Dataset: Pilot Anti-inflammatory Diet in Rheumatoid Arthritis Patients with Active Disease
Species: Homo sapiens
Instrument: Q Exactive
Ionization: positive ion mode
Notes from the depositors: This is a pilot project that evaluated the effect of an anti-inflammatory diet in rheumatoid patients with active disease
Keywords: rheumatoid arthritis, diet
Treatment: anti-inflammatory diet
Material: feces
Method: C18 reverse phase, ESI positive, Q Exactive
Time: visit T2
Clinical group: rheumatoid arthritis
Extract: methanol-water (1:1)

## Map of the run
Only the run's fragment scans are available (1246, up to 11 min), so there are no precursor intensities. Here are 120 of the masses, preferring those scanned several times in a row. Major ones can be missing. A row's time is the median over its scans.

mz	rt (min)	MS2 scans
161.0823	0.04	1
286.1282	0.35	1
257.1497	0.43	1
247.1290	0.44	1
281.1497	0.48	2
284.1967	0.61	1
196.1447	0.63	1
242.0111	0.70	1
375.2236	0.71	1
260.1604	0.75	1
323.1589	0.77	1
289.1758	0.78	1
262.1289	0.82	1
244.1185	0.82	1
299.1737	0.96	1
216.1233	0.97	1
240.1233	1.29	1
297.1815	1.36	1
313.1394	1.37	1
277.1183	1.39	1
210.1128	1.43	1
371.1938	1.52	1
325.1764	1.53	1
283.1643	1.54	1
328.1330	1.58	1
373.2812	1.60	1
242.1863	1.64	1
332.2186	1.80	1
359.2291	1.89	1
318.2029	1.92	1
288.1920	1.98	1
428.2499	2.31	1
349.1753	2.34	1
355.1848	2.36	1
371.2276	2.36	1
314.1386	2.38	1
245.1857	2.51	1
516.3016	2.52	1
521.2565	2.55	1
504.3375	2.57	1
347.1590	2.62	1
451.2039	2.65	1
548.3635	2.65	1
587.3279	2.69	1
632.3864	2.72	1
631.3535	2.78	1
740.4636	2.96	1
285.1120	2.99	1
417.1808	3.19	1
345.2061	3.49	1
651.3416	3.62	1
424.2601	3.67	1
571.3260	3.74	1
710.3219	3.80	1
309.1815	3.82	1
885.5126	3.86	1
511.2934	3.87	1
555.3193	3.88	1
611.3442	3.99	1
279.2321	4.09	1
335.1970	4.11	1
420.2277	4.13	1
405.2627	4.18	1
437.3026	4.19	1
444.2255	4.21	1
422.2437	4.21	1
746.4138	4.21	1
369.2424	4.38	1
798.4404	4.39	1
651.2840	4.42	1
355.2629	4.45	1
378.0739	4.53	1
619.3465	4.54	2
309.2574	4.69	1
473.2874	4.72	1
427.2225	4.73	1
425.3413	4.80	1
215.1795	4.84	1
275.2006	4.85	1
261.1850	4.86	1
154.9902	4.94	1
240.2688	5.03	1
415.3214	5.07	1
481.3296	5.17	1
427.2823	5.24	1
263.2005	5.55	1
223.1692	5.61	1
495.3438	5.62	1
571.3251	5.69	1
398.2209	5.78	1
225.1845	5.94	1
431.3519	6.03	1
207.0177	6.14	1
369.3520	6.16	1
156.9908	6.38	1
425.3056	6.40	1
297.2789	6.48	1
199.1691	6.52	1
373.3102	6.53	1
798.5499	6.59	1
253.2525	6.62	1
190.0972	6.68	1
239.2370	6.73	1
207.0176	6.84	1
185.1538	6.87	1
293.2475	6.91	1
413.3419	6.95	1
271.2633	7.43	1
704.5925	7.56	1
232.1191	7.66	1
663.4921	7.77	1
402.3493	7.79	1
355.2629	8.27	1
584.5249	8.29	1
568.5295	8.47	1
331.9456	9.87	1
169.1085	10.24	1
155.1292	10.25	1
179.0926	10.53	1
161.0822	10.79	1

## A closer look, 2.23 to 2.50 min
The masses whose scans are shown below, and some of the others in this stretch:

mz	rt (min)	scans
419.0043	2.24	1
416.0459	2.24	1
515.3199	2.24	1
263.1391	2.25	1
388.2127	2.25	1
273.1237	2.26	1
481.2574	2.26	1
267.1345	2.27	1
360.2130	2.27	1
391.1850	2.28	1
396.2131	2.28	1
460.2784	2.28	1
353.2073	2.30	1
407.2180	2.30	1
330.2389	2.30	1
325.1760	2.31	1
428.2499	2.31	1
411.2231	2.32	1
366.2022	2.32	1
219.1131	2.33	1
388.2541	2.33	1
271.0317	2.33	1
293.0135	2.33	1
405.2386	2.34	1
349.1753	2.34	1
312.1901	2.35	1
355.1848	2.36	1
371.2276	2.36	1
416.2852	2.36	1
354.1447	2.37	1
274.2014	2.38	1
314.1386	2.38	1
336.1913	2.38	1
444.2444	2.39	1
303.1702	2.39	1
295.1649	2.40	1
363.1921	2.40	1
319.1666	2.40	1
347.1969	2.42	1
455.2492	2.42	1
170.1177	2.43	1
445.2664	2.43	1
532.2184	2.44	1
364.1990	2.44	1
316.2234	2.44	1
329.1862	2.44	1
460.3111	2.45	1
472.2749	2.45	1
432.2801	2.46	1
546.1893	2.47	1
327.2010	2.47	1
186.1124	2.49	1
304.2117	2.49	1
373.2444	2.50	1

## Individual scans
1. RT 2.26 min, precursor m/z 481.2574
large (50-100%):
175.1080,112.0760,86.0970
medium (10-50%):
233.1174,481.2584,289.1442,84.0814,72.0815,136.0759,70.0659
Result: Small ions: 136.0759 C8H10NO+, 112.0760 C6H10NO+, 86.0970 C5H12N+, 84.0814 C5H10N+, 72.0815 C4H10N+.

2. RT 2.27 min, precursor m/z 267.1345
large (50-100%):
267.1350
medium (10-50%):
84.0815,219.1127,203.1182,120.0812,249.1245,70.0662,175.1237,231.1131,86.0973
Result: Losses from the precursor: H2O to 249.1245, 2 H2O to 231.1131, CH2O2 + H2O to 203.1182. Best ion formula, uncertain: C13H19N2O4+. (p = 0.55)

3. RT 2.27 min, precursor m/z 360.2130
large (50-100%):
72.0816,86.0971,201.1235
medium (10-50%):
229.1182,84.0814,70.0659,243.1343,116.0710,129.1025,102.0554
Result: C16H30N3O6+; most likely C16H29N3O6 as [M+H]+. No structure assigned. (p = 0.97).
Candidates for C16H29N3O6 [M+H]+, with the chance of each: 0.07 Val-Glu-Ile, CCC(C)C(NC(=O)C(CCC(=O)O)NC(=O)C(N)C(C)C)C(=O)O; 0.03 Glu-Val-Ile, CCC(C)C(NC(=O)C(NC(=O)C(N)CCC(=O)O)C(C)C)C(=O)O; 0.90 not listed

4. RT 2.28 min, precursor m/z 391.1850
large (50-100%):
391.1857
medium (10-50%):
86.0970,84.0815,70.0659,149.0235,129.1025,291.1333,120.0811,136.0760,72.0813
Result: Small ions: 129.1025 C6H13N2O+, 120.0811 C8H10N+, 86.0970 C5H12N+, 84.0815 C5H10N+, 70.0659 C4H8N+.

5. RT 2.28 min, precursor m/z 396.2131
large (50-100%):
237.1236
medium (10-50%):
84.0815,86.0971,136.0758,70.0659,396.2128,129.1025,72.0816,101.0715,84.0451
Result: [M+H]+ of C19H29N3O6; a weak lead is Thr-Tyr-Ile, CCC(C)C(NC(=O)C(Cc1ccc(O)cc1)NC(=O)C(N)C(C)O)C(=O)O or something close to it. (p = 0.52)

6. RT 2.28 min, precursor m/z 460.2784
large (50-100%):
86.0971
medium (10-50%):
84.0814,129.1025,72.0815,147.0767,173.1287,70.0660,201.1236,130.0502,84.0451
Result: C20H38N5O7+; most likely C20H37N5O7 as [M+H]+. No structure assigned. A better scan would help confirm this. (p = 0.88)

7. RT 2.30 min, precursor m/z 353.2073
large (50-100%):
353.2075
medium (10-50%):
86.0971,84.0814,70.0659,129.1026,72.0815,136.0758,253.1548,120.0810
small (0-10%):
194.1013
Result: Peaks explained: 136.0758 C8H10NO+, 129.1026 C6H13N2O+, 86.0971 C5H12N+, 84.0814 C5H10N+, 72.0815 C4H10N+, 70.0659 C4H8N+. Best ion formula, uncertain: C18H29N2O5+. (p = 0.55)

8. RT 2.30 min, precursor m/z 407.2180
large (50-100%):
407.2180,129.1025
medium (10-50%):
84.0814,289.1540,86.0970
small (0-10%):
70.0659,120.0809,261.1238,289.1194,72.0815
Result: Small ions: 129.1025 C6H13N2O+, 120.0809 C8H10N+, 86.0970 C5H12N+, 84.0814 C5H10N+, 70.0659 C4H8N+.

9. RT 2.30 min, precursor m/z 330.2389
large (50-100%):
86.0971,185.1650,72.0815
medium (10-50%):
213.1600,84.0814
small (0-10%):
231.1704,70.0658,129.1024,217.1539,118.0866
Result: Peaks explained: 185.1650 C10H21N2O+, 86.0971 C5H12N+. C16H32N3O4+; most likely C16H31N3O4 as [M+H]+. No structure assigned. (p = 0.99).
Candidates for C16H31N3O4 [M+H]+, with the chance of each: 0.11 Leu-Val-Val, CC(C)CC(N)C(=O)NC(C(=O)NC(C(=O)O)C(C)C)C(C)C; 0.05 Ile-Val-Val, CCC(C)C(N)C(=O)NC(C(=O)NC(C(=O)O)C(C)C)C(C)C; 0.05 Val-Ile-Val, CCC(C)C(NC(=O)C(N)C(C)C)C(=O)NC(C(=O)O)C(C)C; 0.03 Val-Leu-Val, CC(C)CC(NC(=O)C(N)C(C)C)C(=O)NC(C(=O)O)C(C)C; 0.76 not listed

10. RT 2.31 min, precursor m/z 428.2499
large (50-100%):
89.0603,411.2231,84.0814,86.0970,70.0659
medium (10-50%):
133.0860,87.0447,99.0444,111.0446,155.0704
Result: Losses from the precursor: NH3 to 411.2231. Best ion formula, uncertain: C18H38NO10+. This ion alone may not settle the call. (p = 0.57)

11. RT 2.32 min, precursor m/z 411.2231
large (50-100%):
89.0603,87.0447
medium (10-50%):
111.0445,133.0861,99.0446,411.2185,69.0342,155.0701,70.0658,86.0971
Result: Small ions: 133.0861 C6H13O3+, 111.0445 C6H7O2+, 99.0446 C5H7O2+, 89.0603 C4H9O2+, 87.0447 C4H7O2+.

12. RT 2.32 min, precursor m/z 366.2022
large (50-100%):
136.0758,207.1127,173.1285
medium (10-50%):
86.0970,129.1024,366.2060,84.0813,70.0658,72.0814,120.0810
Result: Peaks explained: 207.1127 C11H15N2O2+, 173.1285 C8H17N2O2+, 136.0758 C8H10NO+, 86.0970 C5H12N+. [M+H]+ of C18H27N3O5; a weak lead is Thr-Val-Phe, CC(C)C(NC(=O)C(N)C(C)O)C(=O)NC(Cc1ccccc1)C(=O)O or something close to it. (p = 0.57)

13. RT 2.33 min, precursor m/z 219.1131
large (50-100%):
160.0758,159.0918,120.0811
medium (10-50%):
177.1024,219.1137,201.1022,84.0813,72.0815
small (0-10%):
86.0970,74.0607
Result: Ion formula C12H15N2O2+; adduct and structure open. (p = 1.00)

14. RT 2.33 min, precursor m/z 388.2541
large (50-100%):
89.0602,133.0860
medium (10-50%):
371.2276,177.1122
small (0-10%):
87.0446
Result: Best structure, with high confidence: Octaethylene glycol, OCCOCCOCCOCCOCCOCCOCCOCCO (C16H34O9, [M+NH4]+). (p = 0.91).
Candidates for C16H34O9 [M+NH4]+, with the chance of each: 0.91 Octaethylene glycol, OCCOCCOCCOCCOCCOCCOCCOCCO; 0.09 not listed

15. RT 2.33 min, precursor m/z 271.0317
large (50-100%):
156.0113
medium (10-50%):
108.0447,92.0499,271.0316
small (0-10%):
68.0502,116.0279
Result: Level 2: sulfamethizole | C9H10N4O2S2 | [M+H]+ | Cc1nnc(NS(=O)(=O)c2ccc(N)cc2)s1

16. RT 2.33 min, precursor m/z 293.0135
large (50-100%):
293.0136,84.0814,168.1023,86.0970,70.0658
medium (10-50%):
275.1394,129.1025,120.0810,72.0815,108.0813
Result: Appears at about the same time as scan 15, and the two masses fit one molecule, C9H10N4O2S2, as [M+H]+ there and [M+Na]+ here. The ion is then C9H10N4NaO2S2+.

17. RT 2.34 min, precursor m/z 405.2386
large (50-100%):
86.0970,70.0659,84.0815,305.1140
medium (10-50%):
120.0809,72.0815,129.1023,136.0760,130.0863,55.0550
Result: Ranked ion formulas (unconfirmed): C22H33N2O5+ 0.62. The first would be C22H32N2O5 as [M+H]+. Under C22H33N2O5+: peaks explained: 86.0970 C5H12N+, 84.0815 C5H10N+, 70.0659 C4H8N+.

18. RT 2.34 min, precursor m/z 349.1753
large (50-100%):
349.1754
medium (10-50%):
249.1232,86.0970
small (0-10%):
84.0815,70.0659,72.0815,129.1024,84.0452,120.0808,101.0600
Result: Ion formula C18H25N2O5+; adduct and structure open. (p = 0.93)

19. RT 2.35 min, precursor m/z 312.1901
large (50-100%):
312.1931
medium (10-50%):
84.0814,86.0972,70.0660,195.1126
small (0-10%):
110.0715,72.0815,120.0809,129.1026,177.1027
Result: Small ions: 120.0809 C8H10N+, 110.0715 C5H8N3+, 86.0972 C5H12N+, 84.0814 C5H10N+, 72.0815 C4H10N+.

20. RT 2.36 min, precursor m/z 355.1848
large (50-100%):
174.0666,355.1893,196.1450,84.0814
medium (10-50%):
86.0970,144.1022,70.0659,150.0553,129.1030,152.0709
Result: Small ions: 144.1022 C7H14NO2+, 129.1030 C6H13N2O+, 86.0970 C5H12N+, 84.0814 C5H10N+, 70.0659 C4H8N+.

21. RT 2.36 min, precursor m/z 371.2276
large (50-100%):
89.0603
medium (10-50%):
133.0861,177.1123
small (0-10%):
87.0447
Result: Appears at about the same time as scan 14, and together they fit one molecule, C16H34O9, as [M+NH4]+ there and [M+H]+ here. The ion is then C16H35O9+.

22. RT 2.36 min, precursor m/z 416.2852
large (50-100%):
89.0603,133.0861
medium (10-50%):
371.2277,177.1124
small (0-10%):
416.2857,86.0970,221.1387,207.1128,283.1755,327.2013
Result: Losses from the precursor: C2H7N to 371.2277. C18H42NO9+; most likely C18H38O9 as [M+NH4]+. No structure assigned. (p = 0.83).
Candidates for C18H38O9 [M+NH4]+, with the chance of each: 0.41 3,6,9,12,15,18,21,24-octaoxahexacosan-1-ol, CCOCCOCCOCCOCCOCCOCCOCCOCCO; 0.59 not listed

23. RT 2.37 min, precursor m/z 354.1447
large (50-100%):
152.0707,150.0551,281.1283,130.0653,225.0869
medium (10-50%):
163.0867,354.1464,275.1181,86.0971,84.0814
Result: Fragments: 152.0707 C8H10NO2+, 150.0551 C8H8NO2+. [M+H]+ of C19H19N3O4; best candidate, uncertain: Cc1ncc(CO)c(C2NC(C(=O)O)Cc3c2[nH]c2ccccc32)c1O. (p = 0.51).
Candidates for C19H19N3O4 [M+H]+, with the chance of each: 0.51 Cc1ncc(CO)c(C2NC(C(=O)O)Cc3c2[nH]c2ccccc32)c1O; 0.49 not listed

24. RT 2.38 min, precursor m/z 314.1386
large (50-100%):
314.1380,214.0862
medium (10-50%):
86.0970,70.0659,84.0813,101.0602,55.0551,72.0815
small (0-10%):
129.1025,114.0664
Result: Best ion formula, uncertain: C18H20NO4+. (p = 0.79).
Candidates for C18H19NO4 [M+H]+, with the chance of each: 0.15 cassiarin B, COC(=O)CCCn1c(C)cc2cc(=O)cc3oc(C)cc1c23; 0.85 not listed

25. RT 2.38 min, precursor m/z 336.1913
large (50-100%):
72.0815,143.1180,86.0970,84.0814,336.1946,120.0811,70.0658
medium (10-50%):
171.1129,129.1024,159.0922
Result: C17H26N3O4+; most likely C17H25N3O4 as [M+H]+. No structure assigned. (p = 0.96).
Candidates for C17H25N3O4 [M+H]+, with the chance of each: 0.08 Gly-Leu-Phe, CC(C)CC(NC(=O)CN)C(=O)NC(Cc1ccccc1)C(=O)O; 0.06 Ala-Val-Phe, CC(N)C(=O)NC(C(=O)NC(Cc1ccccc1)C(=O)O)C(C)C; 0.04 Val-Ala-Phe, CC(NC(=O)C(N)C(C)C)C(=O)NC(Cc1ccccc1)C(=O)O; 0.82 not listed

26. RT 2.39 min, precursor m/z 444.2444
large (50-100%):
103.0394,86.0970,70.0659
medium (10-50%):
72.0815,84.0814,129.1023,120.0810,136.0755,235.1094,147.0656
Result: Assigned ions: 147.0656 C6H11O4+, 103.0394 C4H7O3+. Best ion formula, uncertain: C18H38NO11+. (p = 0.83)

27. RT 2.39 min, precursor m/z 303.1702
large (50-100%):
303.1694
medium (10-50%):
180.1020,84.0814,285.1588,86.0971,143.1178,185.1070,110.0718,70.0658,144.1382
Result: C17H23N2O3+; most likely C17H22N2O3 as [M+H]+. No structure assigned. (p = 0.84)

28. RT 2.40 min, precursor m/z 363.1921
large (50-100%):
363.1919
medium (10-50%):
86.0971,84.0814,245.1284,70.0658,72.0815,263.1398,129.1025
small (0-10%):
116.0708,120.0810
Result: C19H27N2O5+; most likely C19H26N2O5 as [M+H]+. No structure assigned. A better scan would help confirm this. (p = 0.87)

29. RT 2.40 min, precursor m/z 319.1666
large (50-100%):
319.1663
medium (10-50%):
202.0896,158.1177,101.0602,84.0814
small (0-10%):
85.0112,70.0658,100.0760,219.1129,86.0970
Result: Assigned product ions: 158.1177 C8H16NO2+, 101.0602 C5H9O2+, 84.0814 C5H10N+, 70.0658 C4H8N+. Best ion formula, uncertain: C17H23N2O4+. (p = 0.79)

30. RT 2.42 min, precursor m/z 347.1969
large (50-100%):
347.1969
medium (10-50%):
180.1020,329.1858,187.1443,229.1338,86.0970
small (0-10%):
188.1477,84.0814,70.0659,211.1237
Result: C19H27N2O4+ fits the precursor's mass; [M+H]+ of C19H26N2O4. Structure not assigned.

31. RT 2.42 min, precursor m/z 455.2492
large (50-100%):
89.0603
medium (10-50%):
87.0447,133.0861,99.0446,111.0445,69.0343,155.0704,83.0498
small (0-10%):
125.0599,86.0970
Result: Ion formula C20H39O11+; adduct and structure open. (p = 0.94)

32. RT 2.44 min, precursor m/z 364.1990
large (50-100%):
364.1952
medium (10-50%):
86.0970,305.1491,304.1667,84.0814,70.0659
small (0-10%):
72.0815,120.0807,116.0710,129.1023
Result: Small ions: 120.0807 C8H10N+, 86.0970 C5H12N+, 84.0814 C5H10N+, 72.0815 C4H10N+, 70.0659 C4H8N+.

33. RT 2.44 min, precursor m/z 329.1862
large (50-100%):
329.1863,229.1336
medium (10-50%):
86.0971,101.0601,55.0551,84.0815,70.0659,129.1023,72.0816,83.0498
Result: Elutes with scan 30, and the two masses fit one molecule, C19H26N2O4, as [M+H]+ there and [M+H-H2O]+ here. From this scan alone: Ranked ion formulas (unconfirmed): C19H25N2O3+ 0.71. The first would be C19H24N2O3 as [M+H]+. Under C19H25N2O3+: assigned product ions: 229.1336 C14H17N2O+, 101.0601 C5H9O2+, 86.0971 C5H12N+, 84.0815 C5H10N+, 70.0659 C4H8N+, 55.0551 C4H7+.

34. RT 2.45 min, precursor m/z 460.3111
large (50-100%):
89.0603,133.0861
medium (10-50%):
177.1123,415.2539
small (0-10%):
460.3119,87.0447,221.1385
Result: Losses from the precursor: C2H7N to 415.2539. [M+NH4]+ of C20H42O10; best candidate, uncertain: PEG-10EO, CCOCCOCCOCCOCCOCCOCCOCCOCCOCCO. (p = 0.55). Likely class: Organooxygen compounds.
Candidates for C20H42O10 [M+NH4]+, with the chance of each: 0.55 PEG-10EO, CCOCCOCCOCCOCCOCCOCCOCCOCCOCCO; 0.45 not listed

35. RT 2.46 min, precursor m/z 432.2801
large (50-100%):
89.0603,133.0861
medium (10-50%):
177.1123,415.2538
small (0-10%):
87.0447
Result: Losses from the precursor: NH3 to 415.2538. Assigned product ions: 415.2538 C18H39O10+, 177.1123 C8H17O4+, 133.0861 C6H13O3+, 89.0603 C4H9O2+, 87.0447 C4H7O2+. [M+NH4]+ of C18H38O10, probably Nonaethylene glycol, OCCOCCOCCOCCOCCOCCOCCOCCOCCO. (p = 0.88). Likely class: Organooxygen compounds.
Candidates for C18H38O10 [M+NH4]+, with the chance of each: 0.88 Nonaethylene glycol, OCCOCCOCCOCCOCCOCCOCCOCCOCCO; 0.12 not listed

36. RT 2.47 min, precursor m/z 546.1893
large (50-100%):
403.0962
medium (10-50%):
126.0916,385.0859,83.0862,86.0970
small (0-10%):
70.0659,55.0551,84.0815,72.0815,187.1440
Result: Small ions: 126.0916 C7H12NO+, 86.0970 C5H12N+, 84.0815 C5H10N+, 83.0862 C6H11+, 70.0659 C4H8N+.

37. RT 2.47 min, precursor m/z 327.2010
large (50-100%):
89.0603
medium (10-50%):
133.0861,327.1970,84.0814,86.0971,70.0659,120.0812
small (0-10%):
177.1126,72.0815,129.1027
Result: Small ions: 133.0861 C6H13O3+, 89.0603 C4H9O2+, 86.0971 C5H12N+, 84.0814 C5H10N+, 70.0659 C4H8N+.

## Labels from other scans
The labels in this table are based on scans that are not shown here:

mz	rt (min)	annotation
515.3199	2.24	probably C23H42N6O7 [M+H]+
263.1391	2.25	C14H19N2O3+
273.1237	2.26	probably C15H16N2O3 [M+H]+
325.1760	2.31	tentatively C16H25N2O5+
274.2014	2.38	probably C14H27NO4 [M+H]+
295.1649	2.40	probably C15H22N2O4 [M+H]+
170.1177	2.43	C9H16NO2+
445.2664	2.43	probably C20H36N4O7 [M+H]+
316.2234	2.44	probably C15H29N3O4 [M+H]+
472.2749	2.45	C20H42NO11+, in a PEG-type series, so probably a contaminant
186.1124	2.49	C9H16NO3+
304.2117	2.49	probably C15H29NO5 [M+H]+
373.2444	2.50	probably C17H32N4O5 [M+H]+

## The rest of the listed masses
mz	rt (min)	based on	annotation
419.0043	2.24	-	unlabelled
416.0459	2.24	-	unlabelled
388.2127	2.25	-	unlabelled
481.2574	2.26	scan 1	unlabelled
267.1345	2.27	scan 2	tentatively C13H19N2O4+
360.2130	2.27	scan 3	probably C16H29N3O6 [M+H]+
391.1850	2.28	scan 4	unlabelled
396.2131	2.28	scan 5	tentatively Thr-Tyr-Ile or an isomer, C19H29N3O6 [M+H]+
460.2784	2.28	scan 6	probably C20H37N5O7 [M+H]+
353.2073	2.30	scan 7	tentatively C18H29N2O5+
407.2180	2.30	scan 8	unlabelled
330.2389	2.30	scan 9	probably C16H31N3O4 [M+H]+
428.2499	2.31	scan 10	tentatively C18H38NO10+, in a PEG-type series, so probably a contaminant
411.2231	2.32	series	likely a PEG-type polymer or detergent, one of a series 44.026 Da apart in neutral mass
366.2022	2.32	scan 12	tentatively Thr-Val-Phe or an isomer, C18H27N3O5 [M+H]+
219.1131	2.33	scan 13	C12H15N2O2+
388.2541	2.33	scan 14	Octaethylene glycol, C16H34O9 [M+NH4]+, usually a lab contaminant
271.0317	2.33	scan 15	putatively sulfamethizole, C9H10N4O2S2 [M+H]+, often an added standard
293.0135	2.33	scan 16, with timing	probably [M+Na]+ of the molecule that gives 271.0317 (putatively sulfamethizole), often an added standard
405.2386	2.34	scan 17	unlabelled
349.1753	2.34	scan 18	C18H25N2O5+
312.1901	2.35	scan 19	unlabelled
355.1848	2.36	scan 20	unlabelled
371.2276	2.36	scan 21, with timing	probably [M+H]+ of the molecule that gives 388.2541 (Octaethylene glycol), usually a lab contaminant
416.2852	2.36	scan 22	probably C18H38O9 [M+NH4]+, in a PEG-type series, so probably a contaminant
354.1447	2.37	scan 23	tentatively Cc1ncc(CO)c(C2NC(C(=O)O)Cc3c2[nH]c2ccccc32)c1O, C19H19N3O4 [M+H]+
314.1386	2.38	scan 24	tentatively C18H20NO4+
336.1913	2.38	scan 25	probably C17H25N3O4 [M+H]+
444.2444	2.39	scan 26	tentatively C18H38NO11+
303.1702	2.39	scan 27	probably C17H22N2O3 [M+H]+
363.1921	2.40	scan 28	probably C19H26N2O5 [M+H]+
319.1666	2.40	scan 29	tentatively C17H23N2O4+
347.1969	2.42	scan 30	probably C19H26N2O4 [M+H]+
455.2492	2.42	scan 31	C20H39O11+, in a PEG-type series, so probably a contaminant
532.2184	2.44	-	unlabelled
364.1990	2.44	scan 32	unlabelled
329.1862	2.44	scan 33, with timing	probably [M+H-H2O]+ of the molecule that gives 347.1969 (C19H26N2O4)
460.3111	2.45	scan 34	tentatively PEG-10EO, C20H42O10 [M+NH4]+, usually a lab contaminant
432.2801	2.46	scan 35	likely Nonaethylene glycol, C18H38O10 [M+NH4]+, usually a lab contaminant
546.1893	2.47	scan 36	unlabelled
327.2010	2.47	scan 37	unlabelled

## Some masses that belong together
- At 2.33 min, 2 masses probably come from one molecule, Octaethylene glycol (C16H34O9), usually a lab contaminant: 388.2541 [M+NH4]+ and 371.2276 [M+H]+.
- At 2.33 min, 2 masses probably come from one molecule, putatively sulfamethizole (C9H10N4O2S2), often an added standard: 271.0317 [M+H]+ and 293.0135 [M+Na]+.
- At 2.42 min, 2 masses probably come from one molecule, C19H26N2O4: 347.1969 [M+H]+ and 329.1862 [M+H-H2O]+.